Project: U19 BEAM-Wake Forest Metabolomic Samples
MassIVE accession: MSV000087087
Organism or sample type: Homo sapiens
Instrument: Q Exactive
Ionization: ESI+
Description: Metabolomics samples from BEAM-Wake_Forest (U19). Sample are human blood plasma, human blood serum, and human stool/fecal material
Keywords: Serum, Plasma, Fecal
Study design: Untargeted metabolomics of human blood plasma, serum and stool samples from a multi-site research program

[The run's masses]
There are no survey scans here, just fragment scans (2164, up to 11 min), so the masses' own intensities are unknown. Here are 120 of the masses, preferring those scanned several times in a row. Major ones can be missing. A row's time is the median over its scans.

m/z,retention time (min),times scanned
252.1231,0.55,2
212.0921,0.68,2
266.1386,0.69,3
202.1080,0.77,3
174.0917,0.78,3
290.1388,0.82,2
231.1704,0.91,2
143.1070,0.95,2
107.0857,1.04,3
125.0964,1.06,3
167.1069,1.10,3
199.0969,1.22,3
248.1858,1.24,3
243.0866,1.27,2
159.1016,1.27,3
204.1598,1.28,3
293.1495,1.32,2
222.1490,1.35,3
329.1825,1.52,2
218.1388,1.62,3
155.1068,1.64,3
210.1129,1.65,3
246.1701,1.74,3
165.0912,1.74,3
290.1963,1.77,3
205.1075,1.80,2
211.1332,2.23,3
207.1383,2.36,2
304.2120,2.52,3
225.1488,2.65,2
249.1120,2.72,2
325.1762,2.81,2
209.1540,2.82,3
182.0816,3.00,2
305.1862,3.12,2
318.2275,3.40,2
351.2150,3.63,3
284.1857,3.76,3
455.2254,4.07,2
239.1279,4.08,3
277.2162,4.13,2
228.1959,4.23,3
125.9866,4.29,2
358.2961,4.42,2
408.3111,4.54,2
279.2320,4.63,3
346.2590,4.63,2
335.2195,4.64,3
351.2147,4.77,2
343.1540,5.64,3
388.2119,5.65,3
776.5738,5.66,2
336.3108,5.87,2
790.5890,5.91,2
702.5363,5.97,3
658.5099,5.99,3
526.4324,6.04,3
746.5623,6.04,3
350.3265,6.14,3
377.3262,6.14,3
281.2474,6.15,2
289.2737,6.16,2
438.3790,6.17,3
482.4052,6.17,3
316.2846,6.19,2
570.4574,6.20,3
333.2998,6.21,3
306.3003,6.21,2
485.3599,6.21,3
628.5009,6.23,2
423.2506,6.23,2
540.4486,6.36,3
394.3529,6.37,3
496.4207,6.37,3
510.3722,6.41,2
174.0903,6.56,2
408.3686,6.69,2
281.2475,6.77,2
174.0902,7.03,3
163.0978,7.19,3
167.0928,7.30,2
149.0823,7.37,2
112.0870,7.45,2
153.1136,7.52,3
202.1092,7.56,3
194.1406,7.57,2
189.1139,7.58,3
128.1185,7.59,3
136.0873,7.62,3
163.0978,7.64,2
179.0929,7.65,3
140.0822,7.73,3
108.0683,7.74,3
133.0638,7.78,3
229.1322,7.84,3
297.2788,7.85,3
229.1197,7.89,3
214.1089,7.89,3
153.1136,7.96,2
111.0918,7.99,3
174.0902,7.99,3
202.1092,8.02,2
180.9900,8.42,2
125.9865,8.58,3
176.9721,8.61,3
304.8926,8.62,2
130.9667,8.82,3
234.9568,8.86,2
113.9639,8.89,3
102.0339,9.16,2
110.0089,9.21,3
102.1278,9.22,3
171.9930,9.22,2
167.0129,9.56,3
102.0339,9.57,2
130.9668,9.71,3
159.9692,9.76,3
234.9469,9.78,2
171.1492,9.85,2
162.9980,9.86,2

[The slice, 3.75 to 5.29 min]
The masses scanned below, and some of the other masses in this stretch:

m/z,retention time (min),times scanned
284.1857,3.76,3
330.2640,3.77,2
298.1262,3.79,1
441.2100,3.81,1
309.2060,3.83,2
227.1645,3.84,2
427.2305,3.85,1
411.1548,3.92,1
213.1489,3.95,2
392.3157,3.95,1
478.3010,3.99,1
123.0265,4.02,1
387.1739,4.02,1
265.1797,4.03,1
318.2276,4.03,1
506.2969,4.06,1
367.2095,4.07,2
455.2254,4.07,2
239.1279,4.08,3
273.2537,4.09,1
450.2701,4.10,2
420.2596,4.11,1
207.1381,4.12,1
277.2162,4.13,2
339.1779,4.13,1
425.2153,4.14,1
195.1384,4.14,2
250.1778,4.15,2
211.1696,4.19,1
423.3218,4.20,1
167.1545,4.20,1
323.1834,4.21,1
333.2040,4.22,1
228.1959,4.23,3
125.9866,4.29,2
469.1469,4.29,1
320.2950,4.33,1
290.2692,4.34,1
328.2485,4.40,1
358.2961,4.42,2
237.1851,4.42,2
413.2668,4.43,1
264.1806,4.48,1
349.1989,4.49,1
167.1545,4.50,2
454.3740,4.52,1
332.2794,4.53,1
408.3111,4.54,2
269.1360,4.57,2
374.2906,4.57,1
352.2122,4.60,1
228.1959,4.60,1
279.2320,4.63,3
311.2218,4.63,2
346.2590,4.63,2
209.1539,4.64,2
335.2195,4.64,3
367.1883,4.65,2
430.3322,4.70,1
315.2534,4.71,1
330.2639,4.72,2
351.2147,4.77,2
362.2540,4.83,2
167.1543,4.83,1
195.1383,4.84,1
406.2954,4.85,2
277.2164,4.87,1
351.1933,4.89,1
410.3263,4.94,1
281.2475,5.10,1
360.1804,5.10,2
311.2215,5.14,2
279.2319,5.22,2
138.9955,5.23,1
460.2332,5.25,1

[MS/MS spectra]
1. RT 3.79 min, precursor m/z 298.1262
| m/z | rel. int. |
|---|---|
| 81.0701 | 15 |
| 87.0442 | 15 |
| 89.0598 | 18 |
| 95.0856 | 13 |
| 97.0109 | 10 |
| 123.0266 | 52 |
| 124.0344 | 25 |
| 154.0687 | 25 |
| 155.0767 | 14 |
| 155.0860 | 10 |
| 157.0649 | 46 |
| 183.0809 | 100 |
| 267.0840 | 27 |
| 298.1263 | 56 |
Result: Duloxetine, CNCCC(Oc1cccc2ccccc12)c1cccs1 or a close isomer (C18H19NOS, [M+H]+). (p = 0.91). Class: Naphthalenes.
Structure candidates for C18H19NOS [M+H]+, most likely first:
  Duloxetine, CNCCC(Oc1cccc2ccccc12)c1cccs1 26%
  N-methyl-3-naphthalen-1-yloxy-3-thiophen-3-ylpropan-1-amine, CNCCC(Oc1cccc2ccccc12)c1ccsc1 5%
  none of these 69%
Peak assignments:
  298.1263 C18H20NOS+ (precursor)
  267.0840 C17H15OS+ (CH5N lost)
  183.0809 C13H11O+
  157.0649 C11H9O+
  155.0860 C12H11+
  154.0687 C8H12NS+
  124.0344 C7H8S+•
  123.0266 C7H7S+
  97.0109 C5H5S+
  95.0856 C7H11+
  81.0701 C6H9+

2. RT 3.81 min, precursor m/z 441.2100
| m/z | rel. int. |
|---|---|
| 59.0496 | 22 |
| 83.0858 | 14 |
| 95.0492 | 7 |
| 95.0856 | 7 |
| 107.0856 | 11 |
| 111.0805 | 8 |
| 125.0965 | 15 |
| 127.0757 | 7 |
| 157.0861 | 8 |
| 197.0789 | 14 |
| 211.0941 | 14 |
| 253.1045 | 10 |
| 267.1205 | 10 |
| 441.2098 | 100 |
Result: C20H34NaO9+; most likely C20H34O9 as [M+Na]+. No structure assigned. (p = 0.92).
Peak assignments:
  441.2098 C20H34NaO9+ (precursor)
  267.1205 C12H20NaO5+
  253.1045 C11H18NaO5+
  211.0941 C9H16NaO4+
  197.0789 C8H14NaO4+
  157.0861 C8H13O3+
  127.0757 C7H11O2+
  125.0965 C8H13O+
  111.0805 C7H11O+
  107.0856 C8H11+
  95.0856 C7H11+
  95.0492 C6H7O+
  83.0858 C6H11+
  59.0496 C3H7O+

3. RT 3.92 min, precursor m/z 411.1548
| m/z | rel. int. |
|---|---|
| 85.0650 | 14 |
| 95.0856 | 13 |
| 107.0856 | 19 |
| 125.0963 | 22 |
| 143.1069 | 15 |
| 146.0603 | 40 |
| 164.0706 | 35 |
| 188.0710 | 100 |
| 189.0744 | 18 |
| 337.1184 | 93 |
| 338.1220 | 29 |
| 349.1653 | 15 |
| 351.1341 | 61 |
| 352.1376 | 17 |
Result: Ion formula C22H23N2O6+; adduct and structure open. (p = 0.99).
Peak assignments:
  351.1341 C20H19N2O4+ (C2H4O2 lost)
  337.1184 C19H17N2O4+ (C3H6O2 lost)
  188.0710 C11H10NO2+
  164.0706 C9H10NO2+
  146.0603 C9H8NO+
  143.1069 C8H15O2+
  125.0963 C8H13O+
  107.0856 C8H11+
  95.0856 C7H11+
  85.0650 C5H9O+

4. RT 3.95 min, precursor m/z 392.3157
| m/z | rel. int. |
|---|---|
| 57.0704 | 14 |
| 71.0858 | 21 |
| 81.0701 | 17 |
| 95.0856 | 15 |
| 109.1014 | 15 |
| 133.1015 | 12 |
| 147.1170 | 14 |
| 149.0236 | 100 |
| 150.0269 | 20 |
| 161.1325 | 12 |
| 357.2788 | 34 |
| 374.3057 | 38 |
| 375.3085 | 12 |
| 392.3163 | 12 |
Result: Ion formula C24H42NO3+; adduct and structure open. (p = 0.98). Class: Steroids and steroid derivatives.
Peak assignments:
  392.3163 C24H42NO3+ (precursor)
  374.3057 C24H40NO2+ (H2O lost)
  357.2788 C24H37O2+ (H2O + NH3 lost)
  161.1325 C12H17+
  149.0236 C8H5O3+
  147.1170 C11H15+
  133.1015 C10H13+
  109.1014 C8H13+
  95.0856 C7H11+
  81.0701 C6H9+
  71.0858 C5H11+
  57.0704 C4H9+

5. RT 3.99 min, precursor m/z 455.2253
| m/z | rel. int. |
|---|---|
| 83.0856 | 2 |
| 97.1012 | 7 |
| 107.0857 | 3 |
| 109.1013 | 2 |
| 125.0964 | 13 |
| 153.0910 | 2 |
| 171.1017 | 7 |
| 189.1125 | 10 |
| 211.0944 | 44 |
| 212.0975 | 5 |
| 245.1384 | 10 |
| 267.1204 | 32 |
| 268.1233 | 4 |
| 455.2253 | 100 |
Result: Best ion formula, uncertain: C21H36NaO9+.
Peak assignments:
  455.2253 C21H36NaO9+ (precursor)
  267.1204 C12H20NaO5+
  245.1384 C12H21O5+
  211.0944 C9H16NaO4+
  189.1125 C9H17O4+
  171.1017 C9H15O3+
  153.0910 C9H13O2+
  125.0964 C8H13O+
  109.1013 C8H13+
  107.0857 C8H11+
  97.1012 C7H13+
  83.0856 C6H11+

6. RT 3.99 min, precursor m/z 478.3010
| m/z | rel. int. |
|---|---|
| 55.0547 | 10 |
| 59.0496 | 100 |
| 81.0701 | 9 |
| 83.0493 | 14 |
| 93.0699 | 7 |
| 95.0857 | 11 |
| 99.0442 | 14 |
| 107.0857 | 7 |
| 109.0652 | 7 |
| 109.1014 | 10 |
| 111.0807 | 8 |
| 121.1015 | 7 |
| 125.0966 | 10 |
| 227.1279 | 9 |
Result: C23H44NO9+; most likely C23H40O9 as [M+NH4]+. No structure assigned. A better scan would help confirm this. (p = 0.81).
Peak assignments:
  227.1279 C12H19O4+
  125.0966 C8H13O+
  121.1015 C9H13+
  111.0807 C7H11O+
  109.1014 C8H13+
  109.0652 C7H9O+
  107.0857 C8H11+
  99.0442 C5H7O2+
  95.0857 C7H11+
  93.0699 C7H9+
  83.0493 C5H7O+
  81.0701 C6H9+
  59.0496 C3H7O+
  55.0547 C4H7+

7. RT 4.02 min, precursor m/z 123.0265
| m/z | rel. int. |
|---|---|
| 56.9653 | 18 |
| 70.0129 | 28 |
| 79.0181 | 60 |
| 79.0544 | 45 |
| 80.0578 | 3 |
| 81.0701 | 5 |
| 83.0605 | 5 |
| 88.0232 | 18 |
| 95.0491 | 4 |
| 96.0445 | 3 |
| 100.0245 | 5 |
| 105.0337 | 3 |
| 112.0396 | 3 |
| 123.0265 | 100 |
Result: No formula scored well. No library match.

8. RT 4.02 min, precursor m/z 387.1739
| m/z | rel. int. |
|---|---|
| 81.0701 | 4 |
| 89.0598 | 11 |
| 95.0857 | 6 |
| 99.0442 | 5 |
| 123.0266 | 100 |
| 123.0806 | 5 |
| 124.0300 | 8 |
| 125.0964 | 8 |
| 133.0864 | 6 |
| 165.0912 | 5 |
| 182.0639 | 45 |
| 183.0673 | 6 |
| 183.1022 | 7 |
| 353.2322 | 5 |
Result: Formula candidates: C21H27N2O3S+ 0.74. The first would be C21H26N2O3S as [M+H]+. If C21H27N2O3S+: fragments: 183.1022 C10H15O3+, 182.0639 C9H12NOS+, 165.0912 C10H13O2+, 125.0964 C8H13O+, 123.0806 C8H11O+, 123.0266 C7H7S+, 99.0442 C5H7O2+, 95.0857 C7H11+, 81.0701 C6H9+. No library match.

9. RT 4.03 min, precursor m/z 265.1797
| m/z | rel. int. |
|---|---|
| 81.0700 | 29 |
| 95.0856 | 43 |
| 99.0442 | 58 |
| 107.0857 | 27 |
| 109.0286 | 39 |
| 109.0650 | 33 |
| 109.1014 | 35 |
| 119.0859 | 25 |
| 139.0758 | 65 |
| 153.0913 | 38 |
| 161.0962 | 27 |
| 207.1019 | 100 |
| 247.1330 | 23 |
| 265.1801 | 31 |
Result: Ion formula C16H25O3+; adduct and structure open. May be an in-source fragment. (p = 1.00).
Peak assignments:
  265.1801 C16H25O3+ (precursor)
  207.1019 C12H15O3+ (C4H10 lost)
  161.0962 C11H13O+
  153.0913 C9H13O2+
  139.0758 C8H11O2+
  119.0859 C9H11+
  109.1014 C8H13+
  109.0650 C7H9O+
  109.0286 C6H5O2+
  107.0857 C8H11+
  99.0442 C5H7O2+
  95.0856 C7H11+
  81.0700 C6H9+

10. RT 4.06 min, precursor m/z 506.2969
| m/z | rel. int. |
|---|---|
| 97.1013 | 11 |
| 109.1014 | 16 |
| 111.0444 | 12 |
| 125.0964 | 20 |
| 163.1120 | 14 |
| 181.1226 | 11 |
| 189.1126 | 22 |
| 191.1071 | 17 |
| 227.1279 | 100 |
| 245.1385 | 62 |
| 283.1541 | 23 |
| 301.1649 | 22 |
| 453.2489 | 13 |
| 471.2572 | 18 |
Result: Best ion formula, uncertain: C24H44NO10+. (p = 0.88).
Peak assignments:
  453.2489 C24H37O8+ (2 H2O + NH3 lost)
  301.1649 C15H25O6+
  283.1541 C15H23O5+
  245.1385 C12H21O5+
  227.1279 C12H19O4+
  191.1071 C12H15O2+
  189.1126 C9H17O4+
  181.1226 C11H17O2+
  163.1120 C11H15O+
  125.0964 C8H13O+
  111.0444 C6H7O2+
  109.1014 C8H13+
  97.1013 C7H13+

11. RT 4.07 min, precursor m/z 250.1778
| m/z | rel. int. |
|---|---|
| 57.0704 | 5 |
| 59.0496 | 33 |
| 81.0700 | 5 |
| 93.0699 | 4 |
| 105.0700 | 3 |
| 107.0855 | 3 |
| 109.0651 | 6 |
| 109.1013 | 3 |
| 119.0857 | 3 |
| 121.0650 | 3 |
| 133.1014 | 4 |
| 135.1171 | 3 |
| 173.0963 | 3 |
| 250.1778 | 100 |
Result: [M+Na]+ of C13H25NO2; a weak lead is 13-aminotridec-8-enoic acid, NCCCCC=CCCCCCCC(=O)O or something close to it. (p = 0.62). Class: Fatty Acyls. Another ion of the same compound would help confirm this.
Peak assignments:
  250.1778 C13H25NNaO2+ (precursor)
  135.1171 C10H15+
  133.1014 C10H13+
  121.0650 C8H9O+
  119.0857 C9H11+
  109.1013 C8H13+
  109.0651 C7H9O+
  107.0855 C8H11+
  105.0700 C8H9+
  93.0699 C7H9+
  81.0700 C6H9+
  59.0496 C3H7O+
  57.0704 C4H9+

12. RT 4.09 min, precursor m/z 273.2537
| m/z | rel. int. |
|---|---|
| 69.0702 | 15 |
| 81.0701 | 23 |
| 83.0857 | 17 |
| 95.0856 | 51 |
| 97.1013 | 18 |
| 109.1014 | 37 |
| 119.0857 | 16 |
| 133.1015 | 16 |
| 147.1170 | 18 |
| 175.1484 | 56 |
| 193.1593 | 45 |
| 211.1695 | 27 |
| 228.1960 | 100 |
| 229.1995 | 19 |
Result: Best ion formula, uncertain: C15H33N2O2+. This spectrum alone may not be enough to confirm it. (p = 0.68).
Peak assignments:
  228.1960 C13H26NO2+ (C2H7N lost)
  147.1170 C11H15+
  133.1015 C10H13+
  119.0857 C9H11+
  109.1014 C8H13+
  97.1013 C7H13+
  95.0856 C7H11+
  83.0857 C6H11+
  81.0701 C6H9+
  69.0702 C5H9+

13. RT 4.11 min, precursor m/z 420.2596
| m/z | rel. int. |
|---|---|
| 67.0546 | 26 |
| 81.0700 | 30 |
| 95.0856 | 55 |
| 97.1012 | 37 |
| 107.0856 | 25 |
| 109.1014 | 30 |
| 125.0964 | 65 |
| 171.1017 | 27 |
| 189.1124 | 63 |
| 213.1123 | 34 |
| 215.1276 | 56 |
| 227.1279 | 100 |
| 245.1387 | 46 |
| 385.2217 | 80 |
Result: Best ion formula, uncertain: C20H38NO8+.
Peak assignments:
  385.2217 C20H33O7+ (H2O + NH3 lost)
  245.1387 C12H21O5+
  227.1279 C12H19O4+
  215.1276 C11H19O4+
  213.1123 C11H17O4+
  189.1124 C9H17O4+
  171.1017 C9H15O3+
  125.0964 C8H13O+
  109.1014 C8H13+
  107.0856 C8H11+
  97.1012 C7H13+
  95.0856 C7H11+
  81.0700 C6H9+
  67.0546 C5H7+

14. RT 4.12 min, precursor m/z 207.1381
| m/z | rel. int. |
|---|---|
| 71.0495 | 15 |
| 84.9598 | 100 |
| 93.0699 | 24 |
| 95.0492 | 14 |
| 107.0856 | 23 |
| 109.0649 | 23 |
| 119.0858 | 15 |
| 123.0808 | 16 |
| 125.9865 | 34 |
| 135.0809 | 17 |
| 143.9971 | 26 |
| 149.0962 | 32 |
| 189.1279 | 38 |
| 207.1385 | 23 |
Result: Ion formula C13H19O2+; adduct and structure open. (p = 1.00).
Peak assignments:
  207.1385 C13H19O2+ (precursor)
  189.1279 C13H17O+ (H2O lost)
  149.0962 C10H13O+ (C3H6O lost)
  135.0809 C9H11O+ (C4H8O lost)
  123.0808 C8H11O+ (C5H8O lost)
  119.0858 C9H11+ (C4H8O2 lost)
  109.0649 C7H9O+ (C6H10O lost)
  107.0856 C8H11+
  95.0492 C6H7O+
  93.0699 C7H9+
  71.0495 C4H7O+

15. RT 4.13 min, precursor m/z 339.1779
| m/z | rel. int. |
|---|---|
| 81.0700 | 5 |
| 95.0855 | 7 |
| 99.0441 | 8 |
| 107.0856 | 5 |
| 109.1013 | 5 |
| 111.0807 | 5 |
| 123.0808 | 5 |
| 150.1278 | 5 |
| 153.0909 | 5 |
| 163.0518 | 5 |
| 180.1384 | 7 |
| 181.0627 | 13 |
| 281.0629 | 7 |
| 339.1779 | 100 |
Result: C16H28NaO6+; most likely C16H28O6 as [M+Na]+. No structure assigned. Another ion of the same compound would help confirm this. (p = 0.84).
Peak assignments:
  339.1779 C16H28NaO6+ (precursor)
  153.0909 C9H13O2+
  123.0808 C8H11O+
  111.0807 C7H11O+
  109.1013 C8H13+
  107.0856 C8H11+
  99.0441 C5H7O2+
  95.0855 C7H11+
  81.0700 C6H9+

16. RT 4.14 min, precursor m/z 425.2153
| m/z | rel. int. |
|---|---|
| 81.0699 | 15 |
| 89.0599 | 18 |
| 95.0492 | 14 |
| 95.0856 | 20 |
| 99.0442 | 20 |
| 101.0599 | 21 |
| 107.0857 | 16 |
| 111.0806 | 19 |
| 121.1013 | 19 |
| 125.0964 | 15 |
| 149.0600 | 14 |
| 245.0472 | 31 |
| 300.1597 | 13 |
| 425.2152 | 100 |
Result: Best ion formula, uncertain: C20H34NaO8+. Another ion of the same compound would help confirm this. (p = 0.71).
Peak assignments:
  425.2152 C20H34NaO8+ (precursor)
  149.0600 C9H9O2+
  125.0964 C8H13O+
  121.1013 C9H13+
  111.0806 C7H11O+
  107.0857 C8H11+
  101.0599 C5H9O2+
  99.0442 C5H7O2+
  95.0856 C7H11+
  95.0492 C6H7O+
  89.0599 C4H9O2+
  81.0699 C6H9+

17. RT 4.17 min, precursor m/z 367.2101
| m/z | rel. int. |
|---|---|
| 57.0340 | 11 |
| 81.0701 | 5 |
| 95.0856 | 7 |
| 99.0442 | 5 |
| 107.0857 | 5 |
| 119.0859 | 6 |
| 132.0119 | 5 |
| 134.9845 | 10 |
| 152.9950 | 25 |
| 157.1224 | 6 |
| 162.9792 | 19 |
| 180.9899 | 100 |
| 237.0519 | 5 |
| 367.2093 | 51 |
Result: Small ions: 157.1224 C9H17O2+, 119.0859 C9H11+, 95.0856 C7H11+, 81.0701 C6H9+, 57.0340 C3H5O+. No formula scored well. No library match.

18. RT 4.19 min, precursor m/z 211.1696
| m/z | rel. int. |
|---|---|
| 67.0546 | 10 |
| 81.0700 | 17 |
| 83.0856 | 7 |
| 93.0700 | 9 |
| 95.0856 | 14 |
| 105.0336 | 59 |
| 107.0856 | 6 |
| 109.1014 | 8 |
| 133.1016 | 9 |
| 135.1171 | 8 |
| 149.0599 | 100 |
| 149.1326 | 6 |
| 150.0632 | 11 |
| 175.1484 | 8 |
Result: C13H23O2+; most likely C13H22O2 as [M+H]+. No structure assigned. Some main peaks are unassigned, so the spectrum may be mixed.

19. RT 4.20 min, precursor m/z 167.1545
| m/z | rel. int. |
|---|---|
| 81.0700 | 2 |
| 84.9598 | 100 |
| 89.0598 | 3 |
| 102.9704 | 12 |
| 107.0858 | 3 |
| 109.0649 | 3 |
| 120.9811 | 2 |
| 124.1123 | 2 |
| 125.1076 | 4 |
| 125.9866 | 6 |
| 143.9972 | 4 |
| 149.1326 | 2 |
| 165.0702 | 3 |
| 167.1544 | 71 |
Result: Best ion formula, uncertain: C10H19N2+. This spectrum alone may not be enough to confirm it. Some main peaks are unassigned, so the spectrum may be mixed.

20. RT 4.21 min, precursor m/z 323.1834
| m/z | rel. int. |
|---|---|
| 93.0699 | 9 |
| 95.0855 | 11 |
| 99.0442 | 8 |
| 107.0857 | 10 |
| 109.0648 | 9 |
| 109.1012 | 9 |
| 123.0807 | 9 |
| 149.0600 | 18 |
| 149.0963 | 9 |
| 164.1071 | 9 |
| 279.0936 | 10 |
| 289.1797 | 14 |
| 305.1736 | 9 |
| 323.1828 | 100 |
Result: Best ion formula, uncertain: C16H28NaO5+. Another ion of the same compound would help confirm this. (p = 0.51).
Peak assignments:
  323.1828 C16H28NaO5+ (precursor)
  305.1736 C16H26NaO4+ (H2O lost)
  149.0963 C10H13O+
  149.0600 C9H9O2+
  123.0807 C8H11O+
  109.1012 C8H13+
  109.0648 C7H9O+
  107.0857 C8H11+
  99.0442 C5H7O2+
  95.0855 C7H11+
  93.0699 C7H9+

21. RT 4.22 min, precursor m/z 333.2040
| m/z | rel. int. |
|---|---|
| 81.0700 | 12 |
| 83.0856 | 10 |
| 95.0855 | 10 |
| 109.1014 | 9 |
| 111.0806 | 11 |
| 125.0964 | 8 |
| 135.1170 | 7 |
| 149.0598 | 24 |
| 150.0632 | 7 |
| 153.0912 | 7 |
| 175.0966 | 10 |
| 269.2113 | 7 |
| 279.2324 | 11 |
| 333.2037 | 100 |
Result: Best ion formula, uncertain: C18H30NaO4+. Another ion of the same compound would help confirm this. (p = 0.84).
Peak assignments:
  333.2037 C18H30NaO4+ (precursor)
  269.2113 C16H29O3+ (C2HNaO lost)
  175.0966 C8H15O4+
  153.0912 C9H13O2+
  149.0598 C9H9O2+
  135.1170 C10H15+
  125.0964 C8H13O+
  111.0806 C7H11O+
  109.1014 C8H13+
  95.0855 C7H11+
  83.0856 C6H11+
  81.0700 C6H9+

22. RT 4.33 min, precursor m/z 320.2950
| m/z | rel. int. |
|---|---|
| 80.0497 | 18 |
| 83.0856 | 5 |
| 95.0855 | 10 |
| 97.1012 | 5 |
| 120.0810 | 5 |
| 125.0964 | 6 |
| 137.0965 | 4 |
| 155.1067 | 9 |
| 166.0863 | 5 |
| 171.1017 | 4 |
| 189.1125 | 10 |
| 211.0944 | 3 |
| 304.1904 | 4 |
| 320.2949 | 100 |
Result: Ion formula C21H38NO+; adduct and structure open. (p = 0.96).
Peak assignments:
  320.2949 C21H38NO+ (precursor)
  137.0965 C9H13O+
  125.0964 C8H13O+
  120.0810 C8H10N+
  97.1012 C7H13+
  95.0855 C7H11+
  83.0856 C6H11+
  80.0497 C5H6N+

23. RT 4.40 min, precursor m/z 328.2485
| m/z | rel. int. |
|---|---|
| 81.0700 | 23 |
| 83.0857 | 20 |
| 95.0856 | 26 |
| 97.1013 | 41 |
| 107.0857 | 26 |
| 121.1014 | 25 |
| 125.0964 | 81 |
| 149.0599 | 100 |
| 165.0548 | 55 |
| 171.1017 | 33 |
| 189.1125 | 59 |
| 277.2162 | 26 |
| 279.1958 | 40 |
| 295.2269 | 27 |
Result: Ion formula C18H34NO4+; adduct and structure open. (p = 1.00).
Peak assignments:
  279.1958 C17H27O3+
  189.1125 C9H17O4+
  171.1017 C9H15O3+
  165.0548 C9H9O3+
  149.0599 C9H9O2+
  125.0964 C8H13O+
  121.1014 C9H13+
  107.0857 C8H11+
  97.1013 C7H13+
  95.0856 C7H11+
  83.0857 C6H11+
  81.0700 C6H9+

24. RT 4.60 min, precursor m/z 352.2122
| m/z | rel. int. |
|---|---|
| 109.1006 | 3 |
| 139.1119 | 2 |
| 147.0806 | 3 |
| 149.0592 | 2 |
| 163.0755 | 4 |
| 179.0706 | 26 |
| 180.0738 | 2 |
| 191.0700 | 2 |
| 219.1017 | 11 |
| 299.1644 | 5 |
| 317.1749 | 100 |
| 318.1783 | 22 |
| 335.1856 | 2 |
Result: C19H30NO5+; most likely C19H26O5 as [M+NH4]+. No structure assigned. (p = 0.98).
Peak assignments:
  317.1749 C19H25O4+ (H2O + NH3 lost)
  299.1644 C19H23O3+ (2 H2O + NH3 lost)
  219.1017 C13H15O3+
  179.0706 C10H11O3+
  163.0755 C10H11O2+

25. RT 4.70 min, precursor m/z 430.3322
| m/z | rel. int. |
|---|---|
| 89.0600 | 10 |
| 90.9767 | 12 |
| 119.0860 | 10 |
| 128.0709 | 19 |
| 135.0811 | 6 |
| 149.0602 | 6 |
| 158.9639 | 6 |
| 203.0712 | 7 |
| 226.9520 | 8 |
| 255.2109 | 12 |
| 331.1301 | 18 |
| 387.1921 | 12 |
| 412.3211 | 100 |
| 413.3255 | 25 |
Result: Ion formula C27H44NO3+; adduct and structure open. (p = 1.00).
Peak assignments:
  412.3211 C27H42NO2+ (H2O lost)
  255.2109 C19H27+
  203.0712 C12H11O3+
  149.0602 C9H9O2+
  135.0811 C9H11O+
  128.0709 C6H10NO2+
  119.0860 C9H11+

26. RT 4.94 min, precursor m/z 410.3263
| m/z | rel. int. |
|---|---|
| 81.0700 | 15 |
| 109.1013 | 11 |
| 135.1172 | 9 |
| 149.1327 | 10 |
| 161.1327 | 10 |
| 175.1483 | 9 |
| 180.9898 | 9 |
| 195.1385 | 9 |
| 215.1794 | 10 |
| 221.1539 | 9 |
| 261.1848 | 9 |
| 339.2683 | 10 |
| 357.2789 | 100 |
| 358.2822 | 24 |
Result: C24H44NO4+; most likely C24H40O4 as [M+NH4]+. No structure assigned. (p = 0.98). Class: Steroids and steroid derivatives.
Structure candidates for C24H40O4 [M+NH4]+, most likely first:
  CC(CCC(=O)O)C1CCC2C3CCC4CC(O)CCC4(C)C3C(O)CC12C 7%
  Deoxycholic acid, CC(CCC(=O)O)C1CCC2C3CCC4CC(O)CCC4(C)C3CC(O)C12C 6%
  ChenoDeoxyCholic acid, CC(CCC(=O)O)C1CCC2C3C(O)CC4CC(O)CCC4(C)C3CCC12C 4%
  Hyodeoxycholic acid, CC(CCC(=O)O)C1CCC2C3CC(O)C4CC(O)CCC4(C)C3CCC12C 4%
  none of these 79%
Peak assignments:
  357.2789 C24H37O2+ (2 H2O + NH3 lost)
  339.2683 C24H35O+
  221.1539 C14H21O2+
  215.1794 C16H23+
  195.1385 C12H19O2+
  175.1483 C13H19+
  161.1327 C12H17+
  149.1327 C11H17+
  135.1172 C10H15+
  109.1013 C8H13+
  81.0700 C6H9+

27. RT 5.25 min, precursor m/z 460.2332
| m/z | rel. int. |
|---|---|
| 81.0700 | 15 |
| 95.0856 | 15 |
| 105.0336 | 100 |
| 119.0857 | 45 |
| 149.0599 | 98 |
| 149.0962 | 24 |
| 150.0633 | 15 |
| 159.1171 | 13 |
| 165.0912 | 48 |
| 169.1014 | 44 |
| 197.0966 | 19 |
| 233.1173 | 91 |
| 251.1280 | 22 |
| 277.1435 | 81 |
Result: C25H34NO7+; most likely C25H30O7 as [M+NH4]+. No structure assigned. (p = 0.92).
Peak assignments:
  277.1435 C16H21O4+
  251.1280 C14H19O4+
  233.1173 C14H17O3+
  197.0966 C14H13O+
  169.1014 C13H13+
  165.0912 C10H13O2+
  159.1171 C12H15+
  149.0962 C10H13O+
  149.0599 C9H9O2+
  119.0857 C9H11+
  105.0336 C7H5O+
  95.0856 C7H11+
  81.0700 C6H9+

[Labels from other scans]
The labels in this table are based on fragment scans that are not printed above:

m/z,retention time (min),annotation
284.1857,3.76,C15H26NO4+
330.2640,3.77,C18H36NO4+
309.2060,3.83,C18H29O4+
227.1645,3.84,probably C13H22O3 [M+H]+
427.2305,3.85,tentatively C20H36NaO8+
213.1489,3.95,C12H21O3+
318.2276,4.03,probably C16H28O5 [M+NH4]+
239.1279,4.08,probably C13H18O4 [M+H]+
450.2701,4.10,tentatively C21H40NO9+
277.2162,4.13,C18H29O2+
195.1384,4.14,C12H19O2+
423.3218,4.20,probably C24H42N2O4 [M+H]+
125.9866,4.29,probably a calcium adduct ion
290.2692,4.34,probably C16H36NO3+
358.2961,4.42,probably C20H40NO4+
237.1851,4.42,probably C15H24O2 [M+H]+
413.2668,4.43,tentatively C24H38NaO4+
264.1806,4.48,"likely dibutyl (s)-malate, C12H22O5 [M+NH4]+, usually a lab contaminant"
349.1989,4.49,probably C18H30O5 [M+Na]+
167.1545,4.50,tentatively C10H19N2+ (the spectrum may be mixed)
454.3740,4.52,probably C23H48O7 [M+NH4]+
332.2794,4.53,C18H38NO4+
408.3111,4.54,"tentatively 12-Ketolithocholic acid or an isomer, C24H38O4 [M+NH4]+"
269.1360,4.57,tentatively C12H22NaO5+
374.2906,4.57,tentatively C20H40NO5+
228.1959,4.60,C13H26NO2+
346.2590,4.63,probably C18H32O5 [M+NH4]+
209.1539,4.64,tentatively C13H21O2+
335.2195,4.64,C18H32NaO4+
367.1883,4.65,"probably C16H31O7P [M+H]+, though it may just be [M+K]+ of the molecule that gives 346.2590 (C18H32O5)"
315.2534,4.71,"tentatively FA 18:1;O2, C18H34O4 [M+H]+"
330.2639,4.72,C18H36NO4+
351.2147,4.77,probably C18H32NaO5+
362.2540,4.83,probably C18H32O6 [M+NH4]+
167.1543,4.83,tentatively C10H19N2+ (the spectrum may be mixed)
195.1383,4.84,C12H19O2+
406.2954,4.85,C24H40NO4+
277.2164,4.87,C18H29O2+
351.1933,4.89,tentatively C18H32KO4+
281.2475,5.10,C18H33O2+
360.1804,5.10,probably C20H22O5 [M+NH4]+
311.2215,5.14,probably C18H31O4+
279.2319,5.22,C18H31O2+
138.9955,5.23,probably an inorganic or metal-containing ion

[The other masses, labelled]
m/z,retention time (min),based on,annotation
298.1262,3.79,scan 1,"Duloxetine or an isomer, C18H19NOS [M+H]+"
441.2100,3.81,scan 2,probably C20H34O9 [M+Na]+
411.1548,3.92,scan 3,C22H23N2O6+
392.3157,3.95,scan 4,C24H42NO3+
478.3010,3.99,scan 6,probably C23H40O9 [M+NH4]+
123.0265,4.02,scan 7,unknown
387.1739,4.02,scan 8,unknown
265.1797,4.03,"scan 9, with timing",probably [M+H-2H2O]+ of the molecule that gives 318.2276 (C16H28O5)
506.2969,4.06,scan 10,tentatively C24H44NO10+
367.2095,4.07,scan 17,unknown
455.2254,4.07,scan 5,tentatively C21H36NaO9+
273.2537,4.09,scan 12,tentatively C15H33N2O2+
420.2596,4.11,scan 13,tentatively C20H38NO8+
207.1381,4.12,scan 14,C13H19O2+
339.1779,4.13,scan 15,probably C16H28O6 [M+Na]+
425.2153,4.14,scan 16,tentatively C20H34NaO8+
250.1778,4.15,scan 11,"tentatively 13-aminotridec-8-enoic acid or an isomer, C13H25NO2 [M+Na]+"
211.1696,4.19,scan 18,probably C13H22O2 [M+H]+ (the spectrum may be mixed)
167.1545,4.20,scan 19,tentatively C10H19N2+ (the spectrum may be mixed)
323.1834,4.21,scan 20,tentatively C16H28NaO5+
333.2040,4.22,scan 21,tentatively C18H30NaO4+
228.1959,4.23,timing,probably [M+H]+ of the molecule that gives 250.1778 (tentatively 13-aminotridec-8-enoic acid or an isomer)
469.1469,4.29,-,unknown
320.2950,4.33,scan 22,C21H38NO+
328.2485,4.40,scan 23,C18H34NO4+
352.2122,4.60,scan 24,probably C19H26O5 [M+NH4]+
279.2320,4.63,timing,probably [M+H-2H2O]+ of the molecule that gives 315.2534 (tentatively FA 18:1;O2)
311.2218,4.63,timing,probably [M+H-H2O]+ of the molecule that gives 346.2590 (C18H32O5)
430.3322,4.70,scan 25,C27H44NO3+
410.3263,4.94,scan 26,probably C24H40O4 [M+NH4]+
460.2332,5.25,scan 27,probably C25H30O7 [M+NH4]+

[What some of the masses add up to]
- At 4.03 min, 2 masses probably come from one molecule, C16H28O5: 318.2276 [M+NH4]+ and 265.1797 [M+H-2H2O]+.
- At 4.15 min, 2 masses probably come from one molecule, tentatively 13-aminotridec-8-enoic acid or an isomer (C13H25NO2): 250.1778 [M+Na]+ and 228.1959 [M+H]+.
- At 4.63 min, 2 masses probably come from one molecule, C18H32O5: 346.2590 [M+NH4]+ and 311.2218 [M+H-H2O]+.
- At 4.71 min, 2 masses probably come from one molecule, tentatively FA 18:1;O2 (C18H34O4): 315.2534 [M+H]+ and 279.2320 [M+H-2H2O]+.